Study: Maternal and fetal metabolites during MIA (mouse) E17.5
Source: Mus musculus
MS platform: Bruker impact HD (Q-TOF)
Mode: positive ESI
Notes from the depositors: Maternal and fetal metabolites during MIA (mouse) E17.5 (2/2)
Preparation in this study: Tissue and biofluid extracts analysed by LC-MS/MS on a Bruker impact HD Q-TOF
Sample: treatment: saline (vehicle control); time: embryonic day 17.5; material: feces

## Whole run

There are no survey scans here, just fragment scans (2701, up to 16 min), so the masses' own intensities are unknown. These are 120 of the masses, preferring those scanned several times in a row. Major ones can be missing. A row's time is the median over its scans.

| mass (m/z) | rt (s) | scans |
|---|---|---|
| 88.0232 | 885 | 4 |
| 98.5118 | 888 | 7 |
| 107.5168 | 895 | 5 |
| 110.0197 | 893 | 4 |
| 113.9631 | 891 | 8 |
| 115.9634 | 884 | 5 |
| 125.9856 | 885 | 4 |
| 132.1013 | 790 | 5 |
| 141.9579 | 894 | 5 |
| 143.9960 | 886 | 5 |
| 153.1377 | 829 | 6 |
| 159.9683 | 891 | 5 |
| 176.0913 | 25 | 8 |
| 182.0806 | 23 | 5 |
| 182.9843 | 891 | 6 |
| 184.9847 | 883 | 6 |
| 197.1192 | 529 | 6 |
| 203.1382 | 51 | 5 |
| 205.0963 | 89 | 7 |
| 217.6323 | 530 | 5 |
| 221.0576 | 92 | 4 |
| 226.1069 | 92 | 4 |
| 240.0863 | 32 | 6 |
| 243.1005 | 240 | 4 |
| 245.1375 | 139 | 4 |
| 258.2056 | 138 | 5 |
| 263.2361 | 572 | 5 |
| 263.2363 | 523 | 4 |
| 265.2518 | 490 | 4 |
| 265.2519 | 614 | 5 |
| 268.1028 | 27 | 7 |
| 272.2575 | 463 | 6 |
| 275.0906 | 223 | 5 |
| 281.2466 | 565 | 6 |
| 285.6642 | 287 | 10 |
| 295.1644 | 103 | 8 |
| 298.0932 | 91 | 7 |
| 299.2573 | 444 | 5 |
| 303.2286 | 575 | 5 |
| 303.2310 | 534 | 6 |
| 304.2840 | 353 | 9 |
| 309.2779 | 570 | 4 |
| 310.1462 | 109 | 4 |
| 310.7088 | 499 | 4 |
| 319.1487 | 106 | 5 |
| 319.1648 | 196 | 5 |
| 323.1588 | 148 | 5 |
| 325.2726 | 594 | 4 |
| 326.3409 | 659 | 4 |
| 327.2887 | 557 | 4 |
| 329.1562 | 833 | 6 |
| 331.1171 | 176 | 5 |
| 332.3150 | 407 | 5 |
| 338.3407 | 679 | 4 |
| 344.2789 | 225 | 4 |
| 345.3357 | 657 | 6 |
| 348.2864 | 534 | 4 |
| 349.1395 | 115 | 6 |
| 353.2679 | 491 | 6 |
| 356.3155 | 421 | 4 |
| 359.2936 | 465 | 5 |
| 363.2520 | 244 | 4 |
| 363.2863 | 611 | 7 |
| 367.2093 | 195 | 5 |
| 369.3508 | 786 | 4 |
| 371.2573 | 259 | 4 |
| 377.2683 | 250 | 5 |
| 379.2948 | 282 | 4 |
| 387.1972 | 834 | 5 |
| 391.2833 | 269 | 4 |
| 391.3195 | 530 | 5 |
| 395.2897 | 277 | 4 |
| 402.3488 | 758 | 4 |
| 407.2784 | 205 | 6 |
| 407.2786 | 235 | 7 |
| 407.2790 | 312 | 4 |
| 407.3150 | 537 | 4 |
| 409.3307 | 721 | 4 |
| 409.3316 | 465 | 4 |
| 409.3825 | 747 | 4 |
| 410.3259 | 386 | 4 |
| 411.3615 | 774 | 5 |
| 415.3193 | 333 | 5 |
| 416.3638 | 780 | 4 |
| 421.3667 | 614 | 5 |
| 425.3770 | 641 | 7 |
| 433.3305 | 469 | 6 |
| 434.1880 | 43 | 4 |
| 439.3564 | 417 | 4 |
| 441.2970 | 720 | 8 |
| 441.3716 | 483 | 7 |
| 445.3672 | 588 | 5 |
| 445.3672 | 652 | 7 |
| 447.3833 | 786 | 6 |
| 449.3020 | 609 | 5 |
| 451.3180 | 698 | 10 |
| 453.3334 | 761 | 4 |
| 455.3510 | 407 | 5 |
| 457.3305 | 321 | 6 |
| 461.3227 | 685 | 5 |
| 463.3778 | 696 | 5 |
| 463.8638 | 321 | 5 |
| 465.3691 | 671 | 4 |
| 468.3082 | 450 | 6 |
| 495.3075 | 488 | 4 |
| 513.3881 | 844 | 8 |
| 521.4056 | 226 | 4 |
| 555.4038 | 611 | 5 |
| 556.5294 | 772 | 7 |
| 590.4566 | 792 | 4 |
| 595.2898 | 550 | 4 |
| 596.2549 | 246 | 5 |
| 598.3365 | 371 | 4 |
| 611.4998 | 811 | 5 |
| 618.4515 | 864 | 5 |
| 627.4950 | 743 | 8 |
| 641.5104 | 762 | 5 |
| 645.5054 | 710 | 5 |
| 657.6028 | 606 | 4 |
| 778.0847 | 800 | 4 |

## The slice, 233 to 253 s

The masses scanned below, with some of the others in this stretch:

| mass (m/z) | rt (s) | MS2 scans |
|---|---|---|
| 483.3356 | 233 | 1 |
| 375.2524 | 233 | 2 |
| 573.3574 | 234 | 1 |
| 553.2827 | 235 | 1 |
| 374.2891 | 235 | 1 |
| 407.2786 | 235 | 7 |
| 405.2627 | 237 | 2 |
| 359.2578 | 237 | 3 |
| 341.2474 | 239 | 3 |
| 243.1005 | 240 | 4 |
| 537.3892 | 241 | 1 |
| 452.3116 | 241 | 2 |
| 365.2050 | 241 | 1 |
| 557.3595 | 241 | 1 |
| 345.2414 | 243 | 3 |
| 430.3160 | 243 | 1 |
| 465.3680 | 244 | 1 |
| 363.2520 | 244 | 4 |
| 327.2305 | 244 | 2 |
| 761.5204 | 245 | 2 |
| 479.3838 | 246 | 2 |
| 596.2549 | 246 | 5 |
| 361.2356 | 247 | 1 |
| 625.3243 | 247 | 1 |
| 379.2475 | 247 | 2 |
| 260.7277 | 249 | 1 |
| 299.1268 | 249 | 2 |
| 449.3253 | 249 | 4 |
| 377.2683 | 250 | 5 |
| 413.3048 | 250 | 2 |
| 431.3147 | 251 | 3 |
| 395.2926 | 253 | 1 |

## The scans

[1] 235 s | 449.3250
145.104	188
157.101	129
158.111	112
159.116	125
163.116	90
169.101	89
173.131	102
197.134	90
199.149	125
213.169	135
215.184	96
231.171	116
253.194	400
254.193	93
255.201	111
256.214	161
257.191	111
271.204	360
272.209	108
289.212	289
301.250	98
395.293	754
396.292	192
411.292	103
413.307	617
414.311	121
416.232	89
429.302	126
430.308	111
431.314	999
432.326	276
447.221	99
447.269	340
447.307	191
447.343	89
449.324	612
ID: The ion is C27H45O5+.

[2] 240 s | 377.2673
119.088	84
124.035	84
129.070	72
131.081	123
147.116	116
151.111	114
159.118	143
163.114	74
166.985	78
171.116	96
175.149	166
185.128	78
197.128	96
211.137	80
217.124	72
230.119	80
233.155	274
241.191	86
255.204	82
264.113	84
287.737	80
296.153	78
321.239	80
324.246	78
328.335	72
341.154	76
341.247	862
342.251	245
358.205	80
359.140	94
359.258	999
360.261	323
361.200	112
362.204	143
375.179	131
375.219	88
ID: C23H37O4+; most likely C23H36O4 as [M+H]+. No structure assigned. (p = 0.79).
Annotated peaks: 129.070 C10H9+; 147.116 C11H15+; 151.111 C10H15O+; 171.116 C13H15+; 321.239 C20H33O3+; 341.247 C23H33O2+; 359.258 C23H35O3+

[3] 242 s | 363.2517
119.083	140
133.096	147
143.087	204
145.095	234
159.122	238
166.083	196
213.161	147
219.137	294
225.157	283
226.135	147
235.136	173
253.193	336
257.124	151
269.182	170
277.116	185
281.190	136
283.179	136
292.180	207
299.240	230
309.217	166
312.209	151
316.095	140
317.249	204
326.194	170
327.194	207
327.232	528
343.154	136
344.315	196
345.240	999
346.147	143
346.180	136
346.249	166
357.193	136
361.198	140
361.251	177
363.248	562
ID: C22H35O4+; most likely C22H34O4 as [M+H]+. No structure assigned.

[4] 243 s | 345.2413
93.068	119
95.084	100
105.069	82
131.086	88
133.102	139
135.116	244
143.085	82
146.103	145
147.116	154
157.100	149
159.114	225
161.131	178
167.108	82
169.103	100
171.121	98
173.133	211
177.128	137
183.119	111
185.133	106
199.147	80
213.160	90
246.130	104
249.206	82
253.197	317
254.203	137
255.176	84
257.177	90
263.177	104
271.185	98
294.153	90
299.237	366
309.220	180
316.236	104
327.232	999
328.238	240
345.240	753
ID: Appears at about the same time as scan 3, and together they fit one molecule, C22H34O4, as [M+H]+ there and [M+H-H2O]+ here. So this ion is probably C22H33O3+.
Annotated peaks: 95.084 C7H11+; 105.069 C8H9+; 133.102 C10H13+; 135.116 C10H15+; 143.085 C11H11+; 147.116 C11H15+; 157.100 C12H13+; 161.131 C12H17+; 199.147 C15H19+; 263.177 C20H23+; 299.237 C21H31O+; 309.220 C22H29O+; 316.236 C21H32O2+•; 327.232 C22H31O2+; 345.240 precursor

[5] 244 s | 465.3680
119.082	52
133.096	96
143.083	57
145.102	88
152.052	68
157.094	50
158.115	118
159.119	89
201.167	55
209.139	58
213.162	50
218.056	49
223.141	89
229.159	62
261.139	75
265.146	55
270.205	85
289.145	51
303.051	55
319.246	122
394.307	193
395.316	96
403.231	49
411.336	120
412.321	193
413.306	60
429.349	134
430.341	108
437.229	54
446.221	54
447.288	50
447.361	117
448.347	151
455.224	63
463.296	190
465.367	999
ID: Ion formula probably C27H49N2O4+.

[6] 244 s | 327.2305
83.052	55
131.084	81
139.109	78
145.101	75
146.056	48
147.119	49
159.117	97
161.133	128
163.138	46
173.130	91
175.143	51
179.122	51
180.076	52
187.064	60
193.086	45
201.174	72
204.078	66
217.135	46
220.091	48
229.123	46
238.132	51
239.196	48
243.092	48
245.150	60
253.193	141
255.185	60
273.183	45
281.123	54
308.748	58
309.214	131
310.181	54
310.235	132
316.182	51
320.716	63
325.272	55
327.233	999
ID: Ion formula probably C22H31O2+. May be an in-source fragment.

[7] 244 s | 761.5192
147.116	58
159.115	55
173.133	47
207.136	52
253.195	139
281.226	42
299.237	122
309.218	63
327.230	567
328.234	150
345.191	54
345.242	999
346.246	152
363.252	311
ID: The ion is C44H73O10+. (p = 0.93). Likely class: Steroids and steroid derivatives.
Annotated peaks: 147.116 C11H15+; 159.115 C12H15+; 207.136 C13H19O2+; 253.195 C19H25+; 281.226 C21H29+; 299.237 C21H31O+; 309.218 C22H29O+; 327.230 C22H31O2+; 345.191 C17H29O7+; 345.242 C22H33O3+; 363.252 C22H35O4+

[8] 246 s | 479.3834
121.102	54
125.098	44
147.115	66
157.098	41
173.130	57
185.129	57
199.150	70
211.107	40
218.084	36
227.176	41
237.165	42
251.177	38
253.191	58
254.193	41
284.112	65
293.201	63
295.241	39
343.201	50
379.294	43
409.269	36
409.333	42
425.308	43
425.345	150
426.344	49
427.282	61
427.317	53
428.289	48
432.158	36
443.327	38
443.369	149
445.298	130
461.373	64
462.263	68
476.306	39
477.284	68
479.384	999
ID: Likely Putrescine-CA, CC(CCC(=O)NCCCCN)C1CCC2C3C(O)CC4CC(O)CCC4(C)C3CC(O)C12C or a close isomer (C28H50N2O4, [M+H]+).

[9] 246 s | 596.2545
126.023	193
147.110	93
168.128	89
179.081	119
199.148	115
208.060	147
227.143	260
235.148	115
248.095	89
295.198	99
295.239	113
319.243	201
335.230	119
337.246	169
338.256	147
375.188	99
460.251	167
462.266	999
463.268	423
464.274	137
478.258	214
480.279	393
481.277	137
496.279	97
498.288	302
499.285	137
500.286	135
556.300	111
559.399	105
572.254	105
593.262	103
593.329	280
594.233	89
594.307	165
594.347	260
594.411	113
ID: [M+H]+ of C26H45NO10S2; a weak lead is 3-Sulfocholyltaurine, CC(CCC(=O)NCCS(=O)(=O)O)C1CCC2C3C(O)CC4CC(OS(=O)(=O)O)CCC4(C)C3CC(O)C12C or something close to it. (p = 0.51). Likely class: Steroids and steroid derivatives.
Annotated peaks: 199.148 C15H19+; 208.060 C10H10NO4+; 227.143 C16H19O+; 235.148 C18H19+; 248.095 C10H18NO4S+; 295.239 C22H31+; 319.243 C21H35S+; 338.256 C24H34O+•; 498.288 C26H44NO6S+; 499.285 C26H43O9+
Structure candidates for C26H45NO10S2 [M+H]+, most likely first: 3-Sulfocholyltaurine, CC(CCC(=O)NCCS(=O)(=O)O)C1CCC2C3C(O)CC4CC(OS(=O)(=O)O)CCC4(C)C3CC(O)C12C: 0.19; CC(CCC(=O)NCCS(=O)(=O)O)C1CCC2C3C(OS(=O)(=O)O)CC4CC(O)CCC4(C)C3CC(O)C12C: 0.08; not listed: 0.73

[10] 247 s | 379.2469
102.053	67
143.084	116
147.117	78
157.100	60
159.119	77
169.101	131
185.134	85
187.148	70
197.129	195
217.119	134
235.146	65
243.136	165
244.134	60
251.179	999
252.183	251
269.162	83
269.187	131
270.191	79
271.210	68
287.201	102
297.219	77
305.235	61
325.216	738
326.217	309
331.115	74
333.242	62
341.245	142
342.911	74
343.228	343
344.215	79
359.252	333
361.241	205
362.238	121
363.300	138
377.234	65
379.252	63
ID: C22H35O5+; most likely C22H34O5 as [M+H]+. No structure assigned.

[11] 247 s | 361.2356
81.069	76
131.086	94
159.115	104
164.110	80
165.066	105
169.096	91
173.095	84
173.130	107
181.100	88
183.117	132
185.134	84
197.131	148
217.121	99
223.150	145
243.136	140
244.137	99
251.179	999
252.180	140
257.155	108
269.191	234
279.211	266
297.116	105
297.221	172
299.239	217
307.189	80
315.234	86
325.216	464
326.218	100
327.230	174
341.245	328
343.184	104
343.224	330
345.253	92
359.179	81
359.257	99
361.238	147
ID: Comes out with scan 10, and together they fit one molecule, C22H34O5, as [M+H]+ there and [M+H-H2O]+ here. So this ion is probably C22H33O4+.
Annotated peaks: 81.069 C6H9+; 131.086 C10H11+; 159.115 C12H15+; 173.095 C12H13O+; 181.100 C14H13+; 183.117 C14H15+; 197.131 C15H17+; 217.121 C14H17O2+; 243.136 C16H19O2+; 251.179 C19H23+; 279.211 C21H27+; 297.221 C21H29O+; 307.189 C18H27O4+; 325.216 C22H29O2+; 343.224 C22H31O3+; 361.238 precursor

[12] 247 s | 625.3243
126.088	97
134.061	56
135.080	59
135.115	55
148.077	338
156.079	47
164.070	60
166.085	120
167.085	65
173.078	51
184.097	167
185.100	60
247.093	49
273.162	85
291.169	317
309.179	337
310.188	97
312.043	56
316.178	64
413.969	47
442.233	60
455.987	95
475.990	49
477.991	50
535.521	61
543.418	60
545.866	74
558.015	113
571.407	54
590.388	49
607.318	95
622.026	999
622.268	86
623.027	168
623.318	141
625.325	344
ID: Ion formula probably C33H45N4O8+. The call may need more than this one scan.

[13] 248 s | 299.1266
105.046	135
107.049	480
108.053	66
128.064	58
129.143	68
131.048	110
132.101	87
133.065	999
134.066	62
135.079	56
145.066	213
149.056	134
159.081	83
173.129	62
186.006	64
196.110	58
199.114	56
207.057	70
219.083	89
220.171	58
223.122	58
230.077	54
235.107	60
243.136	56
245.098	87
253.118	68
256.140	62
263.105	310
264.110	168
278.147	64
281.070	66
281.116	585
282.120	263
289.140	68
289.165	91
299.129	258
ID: Tentatively Enterolactone, O=C1OCC(Cc2cccc(O)c2)C1Cc1cccc(O)c1 (C18H18O4, [M+H]+). (p = 0.57). Likely class: Furanoid lignans.
Annotated peaks: 107.049 C7H7O+; 131.048 C9H7O+; 133.065 C9H9O+; 135.079 C9H11O+; 159.081 C11H11O+; 243.136 C16H19O2+; 263.105 C18H15O2+; 281.116 C18H17O3+; 299.129 precursor
Structure candidates for C18H18O4 [M+H]+, most likely first: Enterolactone, O=C1OCC(Cc2cccc(O)c2)C1Cc1cccc(O)c1: 0.57; 3,4-bis[(4-hydroxyphenyl)methyl]oxolan-2-one, O=C1OCC(Cc2ccc(O)cc2)C1Cc1ccc(O)cc1: 0.05; O=C1OCC(Cc2ccccc2O)C1Cc1cccc(O)c1 (in silico): 0.04; not listed: 0.34

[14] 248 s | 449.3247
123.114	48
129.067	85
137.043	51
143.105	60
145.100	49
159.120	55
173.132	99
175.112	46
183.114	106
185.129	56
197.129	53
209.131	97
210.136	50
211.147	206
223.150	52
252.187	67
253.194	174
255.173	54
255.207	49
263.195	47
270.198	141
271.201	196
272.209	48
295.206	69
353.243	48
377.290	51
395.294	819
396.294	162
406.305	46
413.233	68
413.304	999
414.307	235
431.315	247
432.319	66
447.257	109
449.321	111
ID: The ion is C27H45O5+. (p = 0.99). Likely class: Steroids and steroid derivatives.
Annotated peaks: 137.043 C4H9O5+; 143.105 C8H15O2+; 145.100 C11H13+; 173.132 C13H17+; 209.131 C16H17+; 211.147 C16H19+; 270.198 C19H26O+•; 395.294 C27H39O2+; 413.304 C27H41O3+; 431.315 C27H43O4+; 449.321 precursor
Structure candidates for C27H46O6 [M+H-H2O]+, most likely first: CC(CCCC(C)C1C(O)CC2C3C(O)CC4CC(O)CCC4(C)C3CC(O)C21C)C(=O)O: 0.10; not listed: 0.90

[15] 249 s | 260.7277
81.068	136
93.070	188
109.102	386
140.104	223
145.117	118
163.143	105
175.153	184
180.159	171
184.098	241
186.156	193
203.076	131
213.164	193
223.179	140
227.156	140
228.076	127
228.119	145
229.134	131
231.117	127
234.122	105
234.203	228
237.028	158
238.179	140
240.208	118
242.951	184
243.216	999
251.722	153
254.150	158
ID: Unassigned.

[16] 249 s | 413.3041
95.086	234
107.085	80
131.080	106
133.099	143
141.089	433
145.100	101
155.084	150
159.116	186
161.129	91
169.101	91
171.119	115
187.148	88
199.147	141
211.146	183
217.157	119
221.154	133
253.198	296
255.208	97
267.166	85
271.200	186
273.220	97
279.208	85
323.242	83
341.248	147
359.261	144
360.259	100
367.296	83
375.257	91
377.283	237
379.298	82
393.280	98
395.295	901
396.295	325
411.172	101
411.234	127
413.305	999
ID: The ion is C27H41O3+. (p = 1.00). Likely class: Steroids and steroid derivatives.
Annotated peaks: 95.086 C7H11+; 107.085 C8H11+; 145.100 C11H13+; 155.084 C12H11+; 159.116 C12H15+; 169.101 C13H13+; 187.148 C14H19+; 199.147 C15H19+; 211.146 C16H19+; 217.157 C15H21O+; 221.154 C14H21O2+; 255.208 C19H27+; 273.220 C19H29O+; 279.208 C21H27+; 341.248 C23H33O2+; 367.296 C26H39O+; 377.283 C27H37O+; 395.295 C27H39O2+; 413.305 precursor
Structure candidates, most likely first: Calcipotriol, C=C1C(=CC=C2CCCC3(C)C2CCC3C(C)C=CC(O)C2CC2)CC(O)CC1O as [M+H]+: 0.24; 23S,25-dihydroxy-24-oxocholecalciferol, C=C1CCC(O)CC1=CC=C1CCCC2(C)C1CCC2C(C)CC(O)C(=O)C(C)(C)O as [M+H-H2O]+: 0.04; CC(CC1CC(C)(O)C(=O)O1)C1CCC2C3=CC=C4CCCCC4(C)C3CCC21C as [M+H]+: 0.03; not listed: 0.69

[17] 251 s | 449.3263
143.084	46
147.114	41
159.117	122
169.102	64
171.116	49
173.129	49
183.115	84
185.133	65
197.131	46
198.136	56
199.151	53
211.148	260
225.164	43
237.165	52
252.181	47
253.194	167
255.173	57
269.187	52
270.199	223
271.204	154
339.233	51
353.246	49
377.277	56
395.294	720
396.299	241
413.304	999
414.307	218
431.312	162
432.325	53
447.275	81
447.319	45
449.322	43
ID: The ion is C27H45O5+. (p = 0.99). Likely class: Steroids and steroid derivatives.
Annotated peaks: 143.084 C11H11+; 171.116 C13H15+; 183.115 C14H15+; 197.131 C15H17+; 211.148 C16H19+; 225.164 C17H21+; 271.204 C19H27O+; 353.246 C24H33O2+; 395.294 C27H39O2+; 413.304 C27H41O3+; 431.312 C27H43O4+
Structure candidates for C27H46O6 [M+H-H2O]+, most likely first: CC(CCCC(C)C1C(O)CC2C3C(O)CC4CC(O)CCC4(C)C3CC(O)C21C)C(=O)O: 0.10; not listed: 0.90

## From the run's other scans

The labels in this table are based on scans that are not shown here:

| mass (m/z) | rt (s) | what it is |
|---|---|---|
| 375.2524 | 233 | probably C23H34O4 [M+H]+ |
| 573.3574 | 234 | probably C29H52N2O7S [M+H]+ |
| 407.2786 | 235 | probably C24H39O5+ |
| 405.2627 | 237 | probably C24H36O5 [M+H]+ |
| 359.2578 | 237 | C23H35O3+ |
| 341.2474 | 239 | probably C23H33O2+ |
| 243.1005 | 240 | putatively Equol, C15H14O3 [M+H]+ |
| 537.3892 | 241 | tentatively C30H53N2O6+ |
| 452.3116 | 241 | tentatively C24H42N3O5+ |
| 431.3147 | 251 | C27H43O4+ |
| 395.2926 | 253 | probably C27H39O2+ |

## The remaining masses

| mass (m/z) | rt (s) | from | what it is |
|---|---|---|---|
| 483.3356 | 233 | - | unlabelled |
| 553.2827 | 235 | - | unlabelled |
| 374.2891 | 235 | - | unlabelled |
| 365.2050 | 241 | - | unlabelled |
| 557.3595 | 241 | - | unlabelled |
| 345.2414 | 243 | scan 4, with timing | probably [M+H-H2O]+ of the molecule that gives 363.2520 (C22H34O4) |
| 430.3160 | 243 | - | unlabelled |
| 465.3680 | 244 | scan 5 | tentatively C27H49N2O4+ |
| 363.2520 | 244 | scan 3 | probably C22H34O4 [M+H]+ |
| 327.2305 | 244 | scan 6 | tentatively C22H31O2+ |
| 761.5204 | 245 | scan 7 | C44H73O10+ |
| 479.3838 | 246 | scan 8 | likely Putrescine-CA or an isomer, C28H50N2O4 [M+H]+ |
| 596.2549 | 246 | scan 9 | tentatively 3-Sulfocholyltaurine or an isomer, C26H45NO10S2 [M+H]+ |
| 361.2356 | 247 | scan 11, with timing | probably [M+H-H2O]+ of the molecule that gives 379.2475 (C22H34O5) |
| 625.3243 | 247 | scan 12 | tentatively C33H45N4O8+ |
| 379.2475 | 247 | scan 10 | probably C22H34O5 [M+H]+ |
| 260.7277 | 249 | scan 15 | unlabelled |
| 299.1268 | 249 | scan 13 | tentatively Enterolactone, C18H18O4 [M+H]+ |
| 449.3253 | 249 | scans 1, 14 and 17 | probably C27H45O5+ |
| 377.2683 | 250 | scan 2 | probably C23H36O4 [M+H]+ |
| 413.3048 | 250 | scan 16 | C27H41O3+ |

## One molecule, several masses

- At 244 s, 2 masses probably come from one molecule, C22H34O4: 363.2520 [M+H]+ and 345.2414 [M+H-H2O]+.
- At 247 s, 2 masses probably come from one molecule, C22H34O5: 379.2475 [M+H]+ and 361.2356 [M+H-H2O]+.